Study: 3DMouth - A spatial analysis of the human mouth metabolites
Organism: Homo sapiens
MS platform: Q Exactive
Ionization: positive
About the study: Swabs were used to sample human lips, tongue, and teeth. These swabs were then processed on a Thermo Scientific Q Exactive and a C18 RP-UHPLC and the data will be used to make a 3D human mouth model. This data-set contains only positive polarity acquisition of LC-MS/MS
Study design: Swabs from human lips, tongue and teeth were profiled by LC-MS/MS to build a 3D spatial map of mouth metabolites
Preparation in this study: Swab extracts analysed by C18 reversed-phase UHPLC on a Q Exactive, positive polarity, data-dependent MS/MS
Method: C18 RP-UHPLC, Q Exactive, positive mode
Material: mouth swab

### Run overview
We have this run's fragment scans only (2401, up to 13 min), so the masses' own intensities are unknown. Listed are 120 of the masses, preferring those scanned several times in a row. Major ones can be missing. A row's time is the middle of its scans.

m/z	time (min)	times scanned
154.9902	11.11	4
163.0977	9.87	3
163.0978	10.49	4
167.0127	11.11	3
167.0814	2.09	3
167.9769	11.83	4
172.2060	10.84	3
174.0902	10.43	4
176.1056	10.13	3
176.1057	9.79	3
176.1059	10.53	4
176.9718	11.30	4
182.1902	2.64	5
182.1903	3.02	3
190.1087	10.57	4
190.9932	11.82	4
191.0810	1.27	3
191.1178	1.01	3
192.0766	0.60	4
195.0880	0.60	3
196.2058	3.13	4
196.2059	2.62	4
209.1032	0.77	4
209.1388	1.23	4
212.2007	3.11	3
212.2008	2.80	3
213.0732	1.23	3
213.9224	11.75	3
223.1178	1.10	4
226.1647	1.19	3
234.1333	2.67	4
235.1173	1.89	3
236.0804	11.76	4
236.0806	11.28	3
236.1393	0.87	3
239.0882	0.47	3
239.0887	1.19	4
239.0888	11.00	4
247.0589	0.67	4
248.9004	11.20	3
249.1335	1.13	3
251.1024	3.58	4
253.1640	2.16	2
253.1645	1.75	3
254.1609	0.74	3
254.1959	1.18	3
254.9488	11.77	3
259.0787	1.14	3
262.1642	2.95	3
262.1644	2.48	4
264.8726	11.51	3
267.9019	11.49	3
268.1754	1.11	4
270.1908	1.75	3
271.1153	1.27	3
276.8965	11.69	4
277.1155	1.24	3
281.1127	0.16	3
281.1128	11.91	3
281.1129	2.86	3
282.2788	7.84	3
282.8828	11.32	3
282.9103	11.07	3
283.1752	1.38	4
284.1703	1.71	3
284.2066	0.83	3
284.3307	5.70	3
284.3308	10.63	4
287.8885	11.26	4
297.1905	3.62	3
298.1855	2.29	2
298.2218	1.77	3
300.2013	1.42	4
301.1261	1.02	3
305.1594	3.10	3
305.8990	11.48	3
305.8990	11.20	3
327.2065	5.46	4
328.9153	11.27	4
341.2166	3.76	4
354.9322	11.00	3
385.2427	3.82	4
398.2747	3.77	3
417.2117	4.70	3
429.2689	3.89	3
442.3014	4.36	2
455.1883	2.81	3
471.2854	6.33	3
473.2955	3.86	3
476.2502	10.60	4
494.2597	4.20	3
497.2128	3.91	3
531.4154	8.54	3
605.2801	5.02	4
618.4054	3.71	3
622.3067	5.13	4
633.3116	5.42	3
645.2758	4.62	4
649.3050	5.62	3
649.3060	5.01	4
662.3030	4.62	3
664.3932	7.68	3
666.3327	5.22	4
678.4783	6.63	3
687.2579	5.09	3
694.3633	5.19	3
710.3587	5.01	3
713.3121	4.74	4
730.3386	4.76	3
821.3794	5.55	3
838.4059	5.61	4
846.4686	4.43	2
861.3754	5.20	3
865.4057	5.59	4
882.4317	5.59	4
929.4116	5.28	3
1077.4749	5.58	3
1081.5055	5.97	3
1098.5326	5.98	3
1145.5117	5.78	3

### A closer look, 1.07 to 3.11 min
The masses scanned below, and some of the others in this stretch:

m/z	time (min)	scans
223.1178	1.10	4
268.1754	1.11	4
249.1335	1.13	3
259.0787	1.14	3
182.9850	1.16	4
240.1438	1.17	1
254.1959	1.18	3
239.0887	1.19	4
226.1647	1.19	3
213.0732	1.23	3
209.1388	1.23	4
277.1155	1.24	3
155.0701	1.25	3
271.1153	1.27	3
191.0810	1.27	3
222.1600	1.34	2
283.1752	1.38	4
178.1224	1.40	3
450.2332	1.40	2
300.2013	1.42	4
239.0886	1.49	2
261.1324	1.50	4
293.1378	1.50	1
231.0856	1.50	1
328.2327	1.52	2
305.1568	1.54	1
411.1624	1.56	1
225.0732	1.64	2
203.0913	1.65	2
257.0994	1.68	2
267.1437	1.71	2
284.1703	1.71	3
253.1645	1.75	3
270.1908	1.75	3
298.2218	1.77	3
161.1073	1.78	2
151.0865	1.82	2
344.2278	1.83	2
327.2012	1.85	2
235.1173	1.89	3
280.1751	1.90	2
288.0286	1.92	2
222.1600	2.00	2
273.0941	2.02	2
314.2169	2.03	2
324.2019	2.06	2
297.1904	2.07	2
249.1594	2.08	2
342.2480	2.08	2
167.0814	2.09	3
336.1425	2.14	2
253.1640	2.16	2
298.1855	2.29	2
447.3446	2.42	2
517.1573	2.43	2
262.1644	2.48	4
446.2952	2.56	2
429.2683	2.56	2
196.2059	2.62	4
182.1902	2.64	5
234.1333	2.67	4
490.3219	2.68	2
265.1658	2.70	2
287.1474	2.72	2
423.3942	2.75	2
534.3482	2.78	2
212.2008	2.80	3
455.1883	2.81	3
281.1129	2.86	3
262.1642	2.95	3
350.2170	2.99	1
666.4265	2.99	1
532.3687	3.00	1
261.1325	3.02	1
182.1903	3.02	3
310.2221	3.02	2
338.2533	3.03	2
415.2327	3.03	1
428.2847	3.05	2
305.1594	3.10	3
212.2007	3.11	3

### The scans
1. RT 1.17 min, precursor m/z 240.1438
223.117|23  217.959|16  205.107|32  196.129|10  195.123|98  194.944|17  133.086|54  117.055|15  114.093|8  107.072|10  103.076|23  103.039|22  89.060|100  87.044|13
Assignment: [M+NH4]+ of C9H18O6; best candidate, uncertain: 2-[2-[2-(2-hydroxyethoxy)ethoxy]ethoxy]ethyl formate, O=COCCOCCOCCOCCO.
Candidates for C9H18O6 [M+NH4]+, with the chance of each:
- 2-[2-[2-(2-hydroxyethoxy)ethoxy]ethoxy]ethyl formate, O=COCCOCCOCCOCCO (52%)
- not listed (48%)
Peak assignments:
- 87.044 = C4H7O2+
- 89.060 = C4H9O2+
- 103.039 = C4H7O3+
- 103.076 = C5H11O2+
- 107.072 = C4H11O3+
- 117.055 = C5H9O3+
- 195.123 = C8H19O5+ loss of CH3NO
- 205.107 = C9H17O5+ loss of H2O + NH3
- 223.117 = C9H19O6+ loss of NH3

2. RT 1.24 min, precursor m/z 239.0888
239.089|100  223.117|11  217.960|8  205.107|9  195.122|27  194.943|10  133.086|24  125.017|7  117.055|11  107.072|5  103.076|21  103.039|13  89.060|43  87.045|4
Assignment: [M+Na]+ of C10H16O5; best candidate, uncertain: Lactone G (AA-DEG), O=C1CCCCC(=O)OCCOCCO1. This ion alone may not settle the call.
Peak assignments:
- 87.045 = C4H7O2+
- 89.060 = C4H9O2+
- 103.039 = C4H7O3+
- 103.076 = C5H11O2+
- 107.072 = C4H11O3+
- 117.055 = C5H9O3+
- 239.089 = precursor

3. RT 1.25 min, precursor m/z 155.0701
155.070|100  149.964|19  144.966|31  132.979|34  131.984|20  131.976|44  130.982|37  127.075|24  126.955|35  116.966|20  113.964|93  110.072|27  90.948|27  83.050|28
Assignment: Composition C8H11O3+; not identified further. Possibly formed in the source. Some main peaks are unassigned, so the spectrum may be mixed.

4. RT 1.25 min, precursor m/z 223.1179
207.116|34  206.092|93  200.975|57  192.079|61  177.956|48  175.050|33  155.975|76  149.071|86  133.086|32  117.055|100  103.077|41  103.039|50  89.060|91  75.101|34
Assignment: Elutes with scan 1, and together they fit one molecule, C9H18O6, as [M+NH4]+ there and [M+H]+ here. [M+H]+ of C9H18O6; a weak lead is 2-[2-[2-(2-hydroxyethoxy)ethoxy]ethoxy]ethyl formate, O=COCCOCCOCCOCCO or something close to it. Some main peaks are unassigned, so the spectrum may be mixed.

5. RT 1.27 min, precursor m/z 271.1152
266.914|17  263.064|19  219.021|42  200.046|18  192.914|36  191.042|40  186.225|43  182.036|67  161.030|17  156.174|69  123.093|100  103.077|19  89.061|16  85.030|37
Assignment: Composition C11H20NaO6+; not identified further. This ion alone may not settle the call.

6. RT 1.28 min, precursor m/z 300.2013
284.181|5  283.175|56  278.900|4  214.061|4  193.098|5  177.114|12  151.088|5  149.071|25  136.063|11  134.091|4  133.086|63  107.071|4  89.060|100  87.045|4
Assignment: Likely Hexaethylene glycol, OCCOCCOCCOCCOCCOCCO (C12H26O7, [M+NH4]+).
Candidates for C12H26O7 [M+NH4]+, with the chance of each:
- Hexaethylene glycol, OCCOCCOCCOCCOCCOCCO (79%)
- not listed (21%)
Peak assignments:
- 89.060 = C4H9O2+
- 107.071 = C4H11O3+
- 283.175 = C12H27O7+ loss of NH3

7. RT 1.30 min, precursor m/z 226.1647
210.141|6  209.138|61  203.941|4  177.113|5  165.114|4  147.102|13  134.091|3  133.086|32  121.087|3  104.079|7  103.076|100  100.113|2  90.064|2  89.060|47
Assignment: Likely COCCOCCOCCOCCO (C9H20O5, [M+NH4]+).
Candidates for C9H20O5 [M+NH4]+, with the chance of each:
- COCCOCCOCCOCCO (81%)
- not listed (19%)
Peak assignments:
- 89.060 = C4H9O2+
- 103.076 = C5H11O2+
- 147.102 = C7H15O3+
- 177.113 = C8H17O4+
- 209.138 = C9H21O5+ loss of NH3

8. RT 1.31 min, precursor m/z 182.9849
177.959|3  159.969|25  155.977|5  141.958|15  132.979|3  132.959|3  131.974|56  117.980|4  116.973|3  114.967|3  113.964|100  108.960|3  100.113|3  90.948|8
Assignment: Likely inorganic or metal-containing ion.

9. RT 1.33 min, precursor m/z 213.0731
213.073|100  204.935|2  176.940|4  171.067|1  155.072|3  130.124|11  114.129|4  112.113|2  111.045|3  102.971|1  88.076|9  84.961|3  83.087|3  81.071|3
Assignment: Tentative composition C8H14NaO5+. A better scan would help confirm this.

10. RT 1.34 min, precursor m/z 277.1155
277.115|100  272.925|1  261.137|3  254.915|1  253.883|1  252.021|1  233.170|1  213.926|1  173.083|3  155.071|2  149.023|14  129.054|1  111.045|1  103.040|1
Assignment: [M+Na]+ of C12H18N2O4; a weak lead is Cc1ccc(NC(=O)OCCOCCO)cc1N or something close to it. Likely class: Benzene and substituted derivatives. This ion alone may not settle the call.
Peak assignments:
- 103.040 = C4H7O3+
- 111.045 = C6H7O2+
- 149.023 = C8H5O3+
- 277.115 = precursor

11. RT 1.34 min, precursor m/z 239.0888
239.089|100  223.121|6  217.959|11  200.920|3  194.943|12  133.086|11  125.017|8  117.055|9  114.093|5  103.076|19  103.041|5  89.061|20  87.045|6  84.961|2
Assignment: [M+Na]+ of C10H16O5; best candidate, uncertain: Lactone G (AA-DEG), O=C1CCCCC(=O)OCCOCCO1. This ion alone may not settle the call.
Peak assignments:
- 87.045 = C4H7O2+
- 89.061 = C4H9O2+
- 103.041 = C4H7O3+
- 103.076 = C5H11O2+
- 117.055 = C5H9O3+
- 239.089 = precursor

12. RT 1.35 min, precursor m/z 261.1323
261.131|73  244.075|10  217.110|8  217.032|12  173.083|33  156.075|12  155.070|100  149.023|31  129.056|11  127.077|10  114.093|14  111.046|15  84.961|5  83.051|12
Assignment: Reads as magnesium adduct ion (MgC12H19N3O2+).

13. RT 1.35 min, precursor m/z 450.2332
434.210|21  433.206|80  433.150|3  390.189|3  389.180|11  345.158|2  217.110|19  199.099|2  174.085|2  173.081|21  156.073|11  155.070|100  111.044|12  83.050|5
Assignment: Likely 1,4,7,14,17,20-hexaoxacyclohexacosane-8,13,21,26-tetrone, O=C1CCCCC(=O)OCCOCCOC(=O)CCCCC(=O)OCCOCCO1 (C20H32O10, [M+NH4]+).
Candidates for C20H32O10 [M+NH4]+, with the chance of each:
- 1,4,7,14,17,20-hexaoxacyclohexacosane-8,13,21,26-tetrone, O=C1CCCCC(=O)OCCOCCOC(=O)CCCCC(=O)OCCOCCO1 (74%)
- not listed (26%)
Peak assignments:
- 83.050 = C5H7O+
- 111.044 = C6H7O2+
- 173.081 = C8H13O4+
- 389.180 = C18H29O9+ loss of C2H7NO
- 433.206 = C20H33O10+ loss of NH3

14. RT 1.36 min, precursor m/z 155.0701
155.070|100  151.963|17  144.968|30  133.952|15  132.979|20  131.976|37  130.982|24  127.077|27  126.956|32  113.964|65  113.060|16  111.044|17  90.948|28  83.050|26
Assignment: Tentative composition C8H11O3+. A better scan would help confirm this. Some main peaks are unassigned, so the spectrum may be mixed.

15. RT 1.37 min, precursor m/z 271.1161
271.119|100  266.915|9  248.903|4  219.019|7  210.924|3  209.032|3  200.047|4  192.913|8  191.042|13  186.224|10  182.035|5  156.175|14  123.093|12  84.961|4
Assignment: Composition C11H20NaO6+; not identified further. This ion alone may not settle the call.

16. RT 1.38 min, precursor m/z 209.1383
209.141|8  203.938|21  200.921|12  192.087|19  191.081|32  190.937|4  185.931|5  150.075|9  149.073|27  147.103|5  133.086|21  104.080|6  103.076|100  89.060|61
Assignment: Appears at about the same time as scan 7, and the two masses fit one molecule, C9H20O5, as [M+NH4]+ there and [M+H]+ here. [M+H]+ of C9H20O5; a weak lead is COCCOCCOCCOCCO or something close to it.
Candidates for C9H20O5 [M+H]+, with the chance of each:
- COCCOCCOCCOCCO (34%)
- not listed (66%)
Peak assignments:
- 89.060 = C4H9O2+
- 103.076 = C5H11O2+
- 147.103 = C7H15O3+ loss of C2H6O2
- 209.141 = precursor

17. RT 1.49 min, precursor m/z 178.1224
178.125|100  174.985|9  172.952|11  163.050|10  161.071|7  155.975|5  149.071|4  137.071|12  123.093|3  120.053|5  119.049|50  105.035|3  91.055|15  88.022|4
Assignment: Tentative composition C11H16NO+.
Peak assignments:
- 91.055 = C7H7+ loss of C4H9NO
- 105.035 = C7H5O+ loss of C4H11N
- 119.049 = C8H7O+ loss of C3H9N
- 178.125 = precursor

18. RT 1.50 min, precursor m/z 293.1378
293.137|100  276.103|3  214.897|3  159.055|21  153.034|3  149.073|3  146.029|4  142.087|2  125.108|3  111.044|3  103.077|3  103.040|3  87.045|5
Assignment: Ion C15H18N4NaO+, likely [M+Na]+ of C15H18N4O; structure open. This ion alone may not settle the call.
Peak assignments:
- 125.108 = C7H13N2+
- 149.073 = C8H9N2O+
- 293.137 = precursor

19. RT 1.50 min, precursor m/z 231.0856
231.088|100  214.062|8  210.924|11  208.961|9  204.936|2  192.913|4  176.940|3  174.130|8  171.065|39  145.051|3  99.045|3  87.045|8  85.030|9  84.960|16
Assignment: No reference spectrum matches. No confident formula. Precursor loses NH3 to 214.062, C2H4O2 to 171.065, C6H10O4 to 85.030. Small ions: 87.045 C4H7O2+, 85.030 C4H5O2+.

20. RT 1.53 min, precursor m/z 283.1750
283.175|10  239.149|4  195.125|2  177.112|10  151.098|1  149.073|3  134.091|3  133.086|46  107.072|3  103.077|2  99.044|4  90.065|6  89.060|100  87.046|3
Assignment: This mass peaks at the same time as that of scan 6, and the two masses fit one molecule, C12H26O7, as [M+NH4]+ there and [M+H]+ here. [M+H]+, C12H26O7, OCCOCCOCCOCCOCCOCCO, Hexaethylene glycol [level 2] Stereochemistry is not determined.
Peak assignments:
- 87.046 = C4H7O2+
- 89.060 = C4H9O2+
- 151.098 = C6H15O4+
- 177.112 = C8H17O4+
- 195.125 = C8H19O5+ loss of C4H8O2
- 239.149 = C10H23O6+ loss of C2H4O
- 283.175 = precursor

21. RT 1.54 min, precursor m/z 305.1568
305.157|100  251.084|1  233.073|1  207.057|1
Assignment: Tentative composition C12H26NaO7+. A better scan would help confirm this.

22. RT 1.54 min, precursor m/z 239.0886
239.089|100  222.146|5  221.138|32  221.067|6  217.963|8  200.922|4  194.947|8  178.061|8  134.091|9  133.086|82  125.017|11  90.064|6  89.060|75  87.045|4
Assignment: [M+Na]+ of C10H16O5; best candidate, uncertain: Lactone G (AA-DEG), O=C1CCCCC(=O)OCCOCCO1. This ion alone may not settle the call.
Peak assignments:
- 87.045 = C4H7O2+
- 89.060 = C4H9O2+
- 239.089 = precursor

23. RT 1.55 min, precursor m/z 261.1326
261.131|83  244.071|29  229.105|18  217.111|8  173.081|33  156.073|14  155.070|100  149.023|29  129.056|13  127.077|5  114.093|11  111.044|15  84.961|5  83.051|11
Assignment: Reads as magnesium adduct ion (MgC12H19N3O2+).

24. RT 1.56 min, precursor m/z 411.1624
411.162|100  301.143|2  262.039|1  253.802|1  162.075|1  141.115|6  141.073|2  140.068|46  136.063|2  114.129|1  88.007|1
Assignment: Composition C18H28NaO9+; not identified further. This ion alone may not settle the call.

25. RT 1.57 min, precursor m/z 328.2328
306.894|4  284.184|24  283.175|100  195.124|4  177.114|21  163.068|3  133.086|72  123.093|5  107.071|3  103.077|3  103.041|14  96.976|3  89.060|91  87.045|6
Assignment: [M+NH4]+ of C14H30O7; best candidate, uncertain: CCOCCOCCOCCOCCOCCOCCO.
Candidates for C14H30O7 [M+NH4]+, with the chance of each:
- CCOCCOCCOCCOCCOCCOCCO (61%)
- not listed (39%)
Peak assignments:
- 87.045 = C4H7O2+
- 89.060 = C4H9O2+
- 103.041 = C4H7O3+
- 177.114 = C8H17O4+
- 283.175 = C12H27O7+ loss of C2H7N

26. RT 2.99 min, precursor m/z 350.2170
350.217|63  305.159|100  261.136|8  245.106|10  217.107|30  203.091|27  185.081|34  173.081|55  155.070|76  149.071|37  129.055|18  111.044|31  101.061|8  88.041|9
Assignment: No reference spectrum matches. Ranked ion formulas (unconfirmed): C16H32NO7+ 0.59. Assuming C16H32NO7+: assigned product ions: 305.159 C14H25O7+, 217.107 C10H17O5+, 203.091 C9H15O5+, 185.081 C9H13O4+, 173.081 C8H13O4+, 129.055 C6H9O3+, 111.044 C6H7O2+, 101.061 C5H9O2+. Precursor loses C2H7N to 305.159.

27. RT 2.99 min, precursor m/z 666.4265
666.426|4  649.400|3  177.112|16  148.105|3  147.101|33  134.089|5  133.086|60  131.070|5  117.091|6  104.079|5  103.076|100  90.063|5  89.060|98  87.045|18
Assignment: Likely COCCOCCOCCOCCOCCOCCOCCOCCOCCOCCOCCOCCOCCOCCO (C29H60O15, [M+NH4]+). Likely class: Organooxygen compounds.
Candidates for C29H60O15 [M+NH4]+, with the chance of each:
- COCCOCCOCCOCCOCCOCCOCCOCCOCCOCCOCCOCCOCCOCCO (72%)
- not listed (28%)
Peak assignments:
- 87.045 = C4H7O2+
- 89.060 = C4H9O2+
- 103.076 = C5H11O2+
- 117.091 = C6H13O2+
- 131.070 = C6H11O3+
- 147.101 = C7H15O3+
- 177.112 = C8H17O4+
- 666.426 = precursor

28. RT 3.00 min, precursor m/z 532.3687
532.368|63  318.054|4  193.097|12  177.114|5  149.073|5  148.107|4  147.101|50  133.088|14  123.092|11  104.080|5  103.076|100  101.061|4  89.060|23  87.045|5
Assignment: Tentative composition C24H54NO11+.
Candidates for C24H50O11 [M+NH4]+, with the chance of each:
- COCCOCCOCCOCCOCCOCCOCCOCCOCCOCCOC(C)C (38%)
- not listed (62%)
Peak assignments:
- 87.045 = C4H7O2+
- 89.060 = C4H9O2+
- 103.076 = C5H11O2+
- 147.101 = C7H15O3+
- 177.114 = C8H17O4+
- 532.368 = precursor

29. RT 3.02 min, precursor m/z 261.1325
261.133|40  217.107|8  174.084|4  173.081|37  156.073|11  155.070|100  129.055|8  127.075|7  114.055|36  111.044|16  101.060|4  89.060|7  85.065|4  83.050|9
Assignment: Tentative composition C12H21O6+. Possibly formed in the source.
Peak assignments:
- 83.050 = C5H7O+
- 89.060 = C4H9O2+
- 111.044 = C6H7O2+
- 127.075 = C7H11O2+
- 129.055 = C6H9O3+
- 173.081 = C8H13O4+ loss of C4H8O2
- 217.107 = C10H17O5+ loss of C2H4O
- 261.133 = precursor

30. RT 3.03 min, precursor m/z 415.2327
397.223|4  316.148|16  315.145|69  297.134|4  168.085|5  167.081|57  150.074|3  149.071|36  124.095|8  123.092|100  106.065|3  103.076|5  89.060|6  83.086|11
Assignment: Tentative composition C22H31N4O4+.
Peak assignments:
- 83.086 = C6H11+
- 103.076 = C5H11O2+
- 123.092 = C7H11N2+
- 149.071 = C8H9N2O+
- 167.081 = C8H11N2O2+
- 315.145 = C16H19N4O3+
- 397.223 = C22H29N4O3+ loss of H2O

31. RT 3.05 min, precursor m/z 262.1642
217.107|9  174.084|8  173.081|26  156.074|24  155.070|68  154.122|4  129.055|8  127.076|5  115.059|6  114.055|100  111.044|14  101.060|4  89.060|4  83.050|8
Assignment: Ion C12H24NO5+, likely [M+H]+ of C12H23NO5; structure open. A better scan would help confirm this.
Peak assignments:
- 83.050 = C5H7O+
- 101.060 = C5H9O2+
- 111.044 = C6H7O2+
- 114.055 = C5H8NO2+
- 127.076 = C7H11O2+
- 129.055 = C6H9O3+
- 154.122 = C9H16NO+
- 173.081 = C8H13O4+ loss of C4H11NO
- 217.107 = C10H17O5+ loss of C2H7N

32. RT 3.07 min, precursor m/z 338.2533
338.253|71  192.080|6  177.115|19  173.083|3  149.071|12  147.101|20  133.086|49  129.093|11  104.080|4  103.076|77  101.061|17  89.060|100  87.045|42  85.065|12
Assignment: Tentative composition C16H36NO6+.
Peak assignments:
- 85.065 = C5H9O+
- 87.045 = C4H7O2+
- 89.060 = C4H9O2+
- 101.061 = C5H9O2+
- 103.076 = C5H11O2+
- 129.093 = C7H13O2+
- 147.101 = C7H15O3+
- 338.253 = precursor

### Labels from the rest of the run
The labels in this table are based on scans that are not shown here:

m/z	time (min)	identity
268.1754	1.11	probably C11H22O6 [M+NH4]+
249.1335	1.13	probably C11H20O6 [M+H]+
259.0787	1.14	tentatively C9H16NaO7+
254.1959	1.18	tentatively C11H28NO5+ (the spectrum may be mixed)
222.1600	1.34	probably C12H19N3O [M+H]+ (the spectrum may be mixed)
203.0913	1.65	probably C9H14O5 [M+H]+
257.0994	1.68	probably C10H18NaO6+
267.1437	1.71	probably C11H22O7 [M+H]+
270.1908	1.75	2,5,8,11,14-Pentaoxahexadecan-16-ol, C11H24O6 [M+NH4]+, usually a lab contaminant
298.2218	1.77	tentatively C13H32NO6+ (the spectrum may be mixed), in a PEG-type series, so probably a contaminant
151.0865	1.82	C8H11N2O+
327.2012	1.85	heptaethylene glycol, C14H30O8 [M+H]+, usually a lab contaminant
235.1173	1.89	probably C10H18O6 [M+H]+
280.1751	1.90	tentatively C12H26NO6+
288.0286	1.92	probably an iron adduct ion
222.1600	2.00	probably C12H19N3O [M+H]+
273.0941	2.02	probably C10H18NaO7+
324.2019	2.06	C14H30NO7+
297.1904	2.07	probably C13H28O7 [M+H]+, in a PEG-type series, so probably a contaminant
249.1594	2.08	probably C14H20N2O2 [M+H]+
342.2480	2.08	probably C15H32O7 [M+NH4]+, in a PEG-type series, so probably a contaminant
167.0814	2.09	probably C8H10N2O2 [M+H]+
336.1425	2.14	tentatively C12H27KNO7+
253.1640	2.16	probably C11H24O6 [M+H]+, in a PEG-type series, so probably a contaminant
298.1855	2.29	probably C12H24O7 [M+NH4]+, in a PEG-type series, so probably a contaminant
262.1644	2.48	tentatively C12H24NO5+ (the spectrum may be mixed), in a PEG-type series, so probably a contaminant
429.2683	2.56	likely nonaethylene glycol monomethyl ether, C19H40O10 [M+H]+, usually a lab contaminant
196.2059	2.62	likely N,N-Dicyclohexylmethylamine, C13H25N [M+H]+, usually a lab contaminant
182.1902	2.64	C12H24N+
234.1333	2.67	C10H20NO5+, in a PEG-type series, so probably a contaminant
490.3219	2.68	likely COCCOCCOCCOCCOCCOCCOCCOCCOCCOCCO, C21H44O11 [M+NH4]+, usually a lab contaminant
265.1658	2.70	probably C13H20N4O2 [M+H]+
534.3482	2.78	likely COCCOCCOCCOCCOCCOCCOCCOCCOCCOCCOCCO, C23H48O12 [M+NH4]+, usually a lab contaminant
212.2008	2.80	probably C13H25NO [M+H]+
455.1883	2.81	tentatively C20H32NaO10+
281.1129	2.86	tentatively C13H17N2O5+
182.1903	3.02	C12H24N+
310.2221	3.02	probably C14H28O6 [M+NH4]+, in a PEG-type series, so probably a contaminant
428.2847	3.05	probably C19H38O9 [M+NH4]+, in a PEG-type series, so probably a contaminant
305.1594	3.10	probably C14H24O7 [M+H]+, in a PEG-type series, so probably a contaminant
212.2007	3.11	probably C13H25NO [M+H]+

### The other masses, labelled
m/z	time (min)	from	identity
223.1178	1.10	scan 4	tentatively 2-[2-[2-(2-hydroxyethoxy)ethoxy]ethoxy]ethyl formate or an isomer, C9H18O6 [M+H]+ (the spectrum may be mixed), usually a lab contaminant
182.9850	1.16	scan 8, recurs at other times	probably an inorganic or metal-containing ion (perhaps background, or a peak's tail)
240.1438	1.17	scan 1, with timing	probably [M+NH4]+ of the molecule that gives 223.1178 (C9H18O6), usually a lab contaminant
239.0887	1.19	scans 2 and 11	tentatively Lactone G (AA-DEG), C10H16O5 [M+Na]+, usually a lab contaminant
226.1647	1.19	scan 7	likely COCCOCCOCCOCCO, C9H20O5 [M+NH4]+, usually a lab contaminant
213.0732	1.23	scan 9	tentatively C8H14NaO5+
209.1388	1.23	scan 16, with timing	probably [M+H]+ of the molecule that gives 226.1647 (likely COCCOCCOCCOCCO), usually a lab contaminant
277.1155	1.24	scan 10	tentatively Cc1ccc(NC(=O)OCCOCCO)cc1N or an isomer, C12H18N2O4 [M+Na]+
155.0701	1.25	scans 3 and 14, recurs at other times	probably C8H11O3+ (the spectrum may be mixed) (perhaps background, or a peak's tail)
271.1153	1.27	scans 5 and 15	probably C11H20NaO6+
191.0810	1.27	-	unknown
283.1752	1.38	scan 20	putatively Hexaethylene glycol, C12H26O7 [M+H]+, usually a lab contaminant
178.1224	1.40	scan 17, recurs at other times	tentatively C11H16NO+ (perhaps background, or a peak's tail)
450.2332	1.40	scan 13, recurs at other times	likely 1,4,7,14,17,20-hexaoxacyclohexacosane-8,13,21,26-tetrone, C20H32O10 [M+NH4]+, usually a lab contaminant (perhaps background, or a peak's tail)
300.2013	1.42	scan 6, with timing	probably [M+NH4]+ of the molecule that gives 283.1752 (putatively Hexaethylene glycol), usually a lab contaminant
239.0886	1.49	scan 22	tentatively Lactone G (AA-DEG), C10H16O5 [M+Na]+, usually a lab contaminant
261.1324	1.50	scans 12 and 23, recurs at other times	probably a magnesium adduct ion (perhaps background, or a peak's tail)
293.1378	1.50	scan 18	probably C15H18N4O [M+Na]+
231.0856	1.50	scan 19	unknown
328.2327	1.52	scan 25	tentatively CCOCCOCCOCCOCCOCCOCCO, C14H30O7 [M+NH4]+, usually a lab contaminant
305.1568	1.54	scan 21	tentatively C12H26NaO7+
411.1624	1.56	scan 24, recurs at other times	probably C18H28NaO9+ (perhaps background, or a peak's tail)
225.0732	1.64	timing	probably [M+Na]+ of the molecule that gives 203.0913 (C9H14O5)
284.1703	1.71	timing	probably [M+NH4]+ of the molecule that gives 267.1437 (C11H22O7)
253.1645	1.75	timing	probably [M+H]+ of the molecule that gives 270.1908 (2,5,8,11,14-Pentaoxahexadecan-16-ol), usually a lab contaminant
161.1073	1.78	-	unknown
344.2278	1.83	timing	probably [M+NH4]+ of the molecule that gives 327.2012 (heptaethylene glycol), usually a lab contaminant
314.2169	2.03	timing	probably [M+NH4]+ of the molecule that gives 297.1904 (C13H28O7), in a PEG-type series, so probably a contaminant
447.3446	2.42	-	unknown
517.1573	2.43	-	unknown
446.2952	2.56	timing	probably [M+NH4]+ of the molecule that gives 429.2683 (likely nonaethylene glycol monomethyl ether), usually a lab contaminant
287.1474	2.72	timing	probably [M+Na]+ of the molecule that gives 265.1658 (C13H20N4O2)
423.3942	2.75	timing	probably [2M+H]+ of the molecule that gives 212.2008 (C13H25NO)
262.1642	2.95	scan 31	probably C12H23NO5 [M+H]+, in a PEG-type series, so probably a contaminant
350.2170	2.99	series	probably a PEG-type polymer or detergent, one of a series with steps of C2H4O
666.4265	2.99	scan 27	likely COCCOCCOCCOCCOCCOCCOCCOCCOCCOCCOCCOCCOCCOCCO, C29H60O15 [M+NH4]+, usually a lab contaminant
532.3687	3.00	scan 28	tentatively C24H54NO11+
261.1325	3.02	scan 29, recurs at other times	tentatively C12H21O6+ (perhaps background, or a peak's tail)
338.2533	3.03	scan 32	tentatively C16H36NO6+, in a PEG-type series, so probably a contaminant
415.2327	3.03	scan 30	tentatively C22H31N4O4+

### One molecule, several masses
- At 1.10 min, 2 masses probably come from one molecule, tentatively 2-[2-[2-(2-hydroxyethoxy)ethoxy]ethoxy]ethyl formate or an isomer (C9H18O6), usually a lab contaminant: 223.1178 [M+H]+ and 240.1438 [M+NH4]+.
- At 1.19 min, 2 masses probably come from one molecule, likely COCCOCCOCCOCCO (C9H20O5), usually a lab contaminant: 226.1647 [M+NH4]+ and 209.1388 [M+H]+.
- At 1.38 min, 2 masses probably come from one molecule, putatively Hexaethylene glycol (C12H26O7), usually a lab contaminant: 283.1752 [M+H]+ and 300.2013 [M+NH4]+.
- At 1.65 min, 2 masses probably come from one molecule, C9H14O5: 203.0913 [M+H]+ and 225.0732 [M+Na]+.
- At 1.71 min, 2 masses probably come from one molecule, C11H22O7: 267.1437 [M+H]+ and 284.1703 [M+NH4]+.
- At 1.75 min, 2 masses probably come from one molecule, 2,5,8,11,14-Pentaoxahexadecan-16-ol (C11H24O6), usually a lab contaminant: 270.1908 [M+NH4]+ and 253.1645 [M+H]+.
- At 1.85 min, 2 masses probably come from one molecule, heptaethylene glycol (C14H30O8), usually a lab contaminant: 327.2012 [M+H]+ and 344.2278 [M+NH4]+.
- At 2.07 min, 2 masses probably come from one molecule, C13H28O7, in a PEG-type series, so probably a contaminant: 297.1904 [M+H]+ and 314.2169 [M+NH4]+.
- At 2.56 min, 2 masses probably come from one molecule, likely nonaethylene glycol monomethyl ether (C19H40O10), usually a lab contaminant: 429.2683 [M+H]+ and 446.2952 [M+NH4]+.
- At 2.70 min, 2 masses probably come from one molecule, C13H20N4O2: 265.1658 [M+H]+ and 287.1474 [M+Na]+.
- At 2.80 min, 2 masses probably come from one molecule, C13H25NO: 212.2008 [M+H]+ and 423.3942 [2M+H]+.